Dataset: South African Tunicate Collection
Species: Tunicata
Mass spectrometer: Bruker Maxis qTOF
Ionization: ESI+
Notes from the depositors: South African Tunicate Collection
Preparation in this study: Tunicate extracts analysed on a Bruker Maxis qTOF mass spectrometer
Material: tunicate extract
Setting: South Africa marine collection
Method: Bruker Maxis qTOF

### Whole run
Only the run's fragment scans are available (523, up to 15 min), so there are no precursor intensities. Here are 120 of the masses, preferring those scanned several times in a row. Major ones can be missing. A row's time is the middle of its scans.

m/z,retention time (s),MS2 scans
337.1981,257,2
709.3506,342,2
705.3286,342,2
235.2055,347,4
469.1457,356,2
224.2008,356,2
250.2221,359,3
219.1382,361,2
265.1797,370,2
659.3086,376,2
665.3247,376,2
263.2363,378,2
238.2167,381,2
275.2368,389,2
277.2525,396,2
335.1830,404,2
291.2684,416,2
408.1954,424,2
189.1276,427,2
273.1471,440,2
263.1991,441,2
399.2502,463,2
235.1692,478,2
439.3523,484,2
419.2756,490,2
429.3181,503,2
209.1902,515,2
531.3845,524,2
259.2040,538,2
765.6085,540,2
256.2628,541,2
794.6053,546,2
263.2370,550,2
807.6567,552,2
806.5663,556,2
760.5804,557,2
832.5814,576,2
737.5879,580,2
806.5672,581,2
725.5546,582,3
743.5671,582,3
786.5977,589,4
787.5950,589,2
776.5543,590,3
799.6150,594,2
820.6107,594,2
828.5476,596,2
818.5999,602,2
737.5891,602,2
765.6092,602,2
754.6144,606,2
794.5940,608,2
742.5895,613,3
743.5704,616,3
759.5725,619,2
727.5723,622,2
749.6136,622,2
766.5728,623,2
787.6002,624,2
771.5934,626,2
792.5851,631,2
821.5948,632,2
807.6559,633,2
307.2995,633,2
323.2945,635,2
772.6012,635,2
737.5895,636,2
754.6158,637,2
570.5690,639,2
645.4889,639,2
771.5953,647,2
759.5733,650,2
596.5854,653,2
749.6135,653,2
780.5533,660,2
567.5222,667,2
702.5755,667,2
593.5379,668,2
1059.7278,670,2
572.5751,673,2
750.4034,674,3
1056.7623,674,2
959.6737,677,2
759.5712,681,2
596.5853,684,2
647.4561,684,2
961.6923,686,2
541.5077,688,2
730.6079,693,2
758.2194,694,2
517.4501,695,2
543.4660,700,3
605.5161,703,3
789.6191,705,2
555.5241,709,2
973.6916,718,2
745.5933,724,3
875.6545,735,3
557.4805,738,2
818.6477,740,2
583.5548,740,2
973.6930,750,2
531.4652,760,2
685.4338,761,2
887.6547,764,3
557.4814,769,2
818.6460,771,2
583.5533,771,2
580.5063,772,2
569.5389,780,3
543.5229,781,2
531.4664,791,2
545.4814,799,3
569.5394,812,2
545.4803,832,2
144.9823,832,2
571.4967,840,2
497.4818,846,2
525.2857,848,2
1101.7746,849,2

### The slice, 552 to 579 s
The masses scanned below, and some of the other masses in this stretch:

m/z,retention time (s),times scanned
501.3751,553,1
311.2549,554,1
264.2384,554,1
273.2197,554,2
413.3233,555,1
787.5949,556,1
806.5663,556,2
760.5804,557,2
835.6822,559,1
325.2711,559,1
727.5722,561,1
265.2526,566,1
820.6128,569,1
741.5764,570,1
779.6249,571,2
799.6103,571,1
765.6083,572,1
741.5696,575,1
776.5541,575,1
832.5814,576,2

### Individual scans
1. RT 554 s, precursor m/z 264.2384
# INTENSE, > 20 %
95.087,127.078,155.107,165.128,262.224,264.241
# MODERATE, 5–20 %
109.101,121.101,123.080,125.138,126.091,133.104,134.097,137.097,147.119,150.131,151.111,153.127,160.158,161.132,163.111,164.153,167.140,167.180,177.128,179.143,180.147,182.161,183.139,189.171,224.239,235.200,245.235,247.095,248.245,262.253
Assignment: No formula scored well. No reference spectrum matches.

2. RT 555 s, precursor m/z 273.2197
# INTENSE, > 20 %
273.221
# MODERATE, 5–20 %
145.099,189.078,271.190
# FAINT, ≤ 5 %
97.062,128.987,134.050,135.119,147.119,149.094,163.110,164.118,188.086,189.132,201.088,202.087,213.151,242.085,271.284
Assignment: Best ion formula, uncertain: C17H30NaO+. Another ion of the same compound would help confirm this.

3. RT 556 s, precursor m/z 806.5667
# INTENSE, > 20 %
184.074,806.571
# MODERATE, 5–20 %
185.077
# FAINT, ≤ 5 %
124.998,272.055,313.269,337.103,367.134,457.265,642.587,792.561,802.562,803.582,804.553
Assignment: Fragments are those of a phosphatidylcholine. Mass fits PC 38:6, C46H80NO8P, as [M+H]+.
Peaks:
- 184.074 C5H15NO4P+
- 792.561 C45H79NO8P+
- 806.571 precursor

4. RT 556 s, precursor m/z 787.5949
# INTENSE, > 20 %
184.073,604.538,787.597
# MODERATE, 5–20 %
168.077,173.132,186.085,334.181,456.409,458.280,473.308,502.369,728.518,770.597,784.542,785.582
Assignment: Best ion formula, uncertain: C43H84N2O8P+.
Peaks:
- 168.077 C5H15NO3P+
- 173.132 C13H17+
- 184.073 C5H15NO4P+
- 502.369 C27H53NO5P+
- 728.518 C40H75NO8P+
- 787.597 precursor

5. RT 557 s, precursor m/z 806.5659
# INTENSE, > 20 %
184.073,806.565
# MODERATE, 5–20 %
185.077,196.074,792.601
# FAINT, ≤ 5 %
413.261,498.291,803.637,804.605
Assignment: PC 38:6, C46H80NO8P, [M+H]+; phosphatidylcholine by its class-specific fragments. Only the total of carbons and double bonds is known.
Peaks:
- 184.073 C5H15NO4P+
- 196.074 C6H15NO4P+
- 806.565 precursor

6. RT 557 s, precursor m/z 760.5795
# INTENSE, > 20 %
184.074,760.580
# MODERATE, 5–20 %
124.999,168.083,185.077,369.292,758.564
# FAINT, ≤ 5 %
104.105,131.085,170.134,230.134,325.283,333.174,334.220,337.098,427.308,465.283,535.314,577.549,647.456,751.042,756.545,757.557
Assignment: C42H83NO8P+; most likely C42H82NO8P as [M+H]+. No structure assigned.
Peaks:
- 184.074 C5H15NO4P+
- 760.580 precursor

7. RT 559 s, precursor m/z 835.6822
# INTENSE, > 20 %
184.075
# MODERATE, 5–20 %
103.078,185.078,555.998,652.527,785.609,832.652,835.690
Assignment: Ion formula C46H96N2O8P+; adduct and structure open.
Peaks:
- 652.527 C35H75NO7P+
- 835.690 precursor

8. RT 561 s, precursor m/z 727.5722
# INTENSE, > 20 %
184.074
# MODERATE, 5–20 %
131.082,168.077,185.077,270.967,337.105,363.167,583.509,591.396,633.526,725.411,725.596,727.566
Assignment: Level 3: SM 36:3;O2 | C41H79N2O6P | [M+H]+. Sum composition; the individual chains are not resolved.
Peaks:
- 131.082 C5H11N2O2+
- 184.074 C5H15NO4P+
- 363.167 C15H28N2O6P+

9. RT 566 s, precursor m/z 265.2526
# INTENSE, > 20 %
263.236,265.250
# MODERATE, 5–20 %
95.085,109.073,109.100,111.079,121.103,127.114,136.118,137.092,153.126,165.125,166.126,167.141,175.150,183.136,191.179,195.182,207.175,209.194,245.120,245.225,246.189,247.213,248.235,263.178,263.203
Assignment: Candidate ion formulas, none certain: C18H33O+ 0.43. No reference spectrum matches.

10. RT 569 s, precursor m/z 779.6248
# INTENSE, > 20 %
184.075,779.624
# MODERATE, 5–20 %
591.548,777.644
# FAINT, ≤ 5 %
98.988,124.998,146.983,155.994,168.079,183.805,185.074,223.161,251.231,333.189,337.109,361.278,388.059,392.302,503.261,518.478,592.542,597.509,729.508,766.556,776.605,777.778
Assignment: C42H88N2O8P+; most likely C42H87N2O8P as [M+H]+. No structure assigned.
Peaks:
- 168.079 C5H15NO3P+
- 591.548 C35H76O4P+
- 779.624 precursor

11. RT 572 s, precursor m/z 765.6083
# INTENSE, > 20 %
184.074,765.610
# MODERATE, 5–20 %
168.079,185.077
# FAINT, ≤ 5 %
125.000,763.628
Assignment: A weak lead: PC 33:0, C41H82NO8P, [M+NH4]+.
Peaks:
- 125.000 C2H6O4P+
- 168.079 C5H15NO3P+
- 184.074 C5H15NO4P+
- 765.610 precursor

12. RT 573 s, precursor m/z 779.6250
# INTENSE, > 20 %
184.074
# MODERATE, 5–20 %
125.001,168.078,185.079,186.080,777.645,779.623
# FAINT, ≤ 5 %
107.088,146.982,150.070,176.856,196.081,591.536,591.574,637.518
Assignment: Best ion formula, uncertain: C42H88N2O8P+. A better scan would help confirm this.
Peaks:
- 125.001 C2H6O4P+
- 168.078 C5H15NO3P+
- 184.074 C5H15NO4P+
- 779.623 precursor

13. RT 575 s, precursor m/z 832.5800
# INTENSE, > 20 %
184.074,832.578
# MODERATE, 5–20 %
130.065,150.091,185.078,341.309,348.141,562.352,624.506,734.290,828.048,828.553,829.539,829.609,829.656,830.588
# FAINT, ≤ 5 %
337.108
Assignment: Level 3: PC 40:7 | C48H82NO8P | [M+H]+. Sum composition; the individual chains are not resolved.
Peaks:
- 130.065 C9H8N+
- 150.091 C9H12NO+
- 184.074 C5H15NO4P+
- 348.141 C25H18NO+
- 562.352 C28H53NO8P+
- 832.578 precursor

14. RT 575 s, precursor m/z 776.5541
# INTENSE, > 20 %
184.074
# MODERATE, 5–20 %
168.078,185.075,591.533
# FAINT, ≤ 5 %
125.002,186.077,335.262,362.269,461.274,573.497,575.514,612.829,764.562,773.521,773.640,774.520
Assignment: Ion formula C45H79NO7P+; adduct and structure open. Class: Glycerophospholipids.
Peaks:
- 168.078 C5H15NO3P+
- 184.074 C5H15NO4P+
- 591.533 C38H71O4+

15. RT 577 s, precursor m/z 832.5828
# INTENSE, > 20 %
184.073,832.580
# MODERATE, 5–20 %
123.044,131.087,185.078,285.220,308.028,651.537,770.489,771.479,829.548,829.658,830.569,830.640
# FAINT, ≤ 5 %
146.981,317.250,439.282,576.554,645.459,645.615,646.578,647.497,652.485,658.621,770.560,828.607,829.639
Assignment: Probably PC 40:7, C48H82NO8P, as [M+H]+.
Peaks:
- 123.044 C7H7O2+
- 184.073 C5H15NO4P+
- 285.220 C20H29O+
- 317.250 C21H33O2+
- 646.578 C41H76NO4+
- 832.580 precursor

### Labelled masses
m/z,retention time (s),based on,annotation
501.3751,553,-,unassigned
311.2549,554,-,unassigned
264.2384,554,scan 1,unassigned
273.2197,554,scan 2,tentatively C17H30NaO+
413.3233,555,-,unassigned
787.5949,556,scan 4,tentatively C43H84N2O8P+
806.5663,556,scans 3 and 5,"PC 38:6, C46H80NO8P [M+H]+"
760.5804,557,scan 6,probably C42H82NO8P [M+H]+
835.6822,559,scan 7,C46H96N2O8P+
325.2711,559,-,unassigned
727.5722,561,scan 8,"SM 36:3;O2, C41H79N2O6P [M+H]+"
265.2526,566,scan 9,unassigned
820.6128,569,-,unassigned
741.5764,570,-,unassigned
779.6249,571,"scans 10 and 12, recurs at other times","probably C42H87N2O8P [M+H]+ (perhaps background, or a peak's tail)"
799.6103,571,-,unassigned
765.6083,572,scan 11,"tentatively PC 33:0, C41H82NO8P [M+NH4]+"
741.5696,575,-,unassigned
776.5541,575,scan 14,C45H79NO7P+
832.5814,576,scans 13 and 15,"PC 40:7, C48H82NO8P [M+H]+"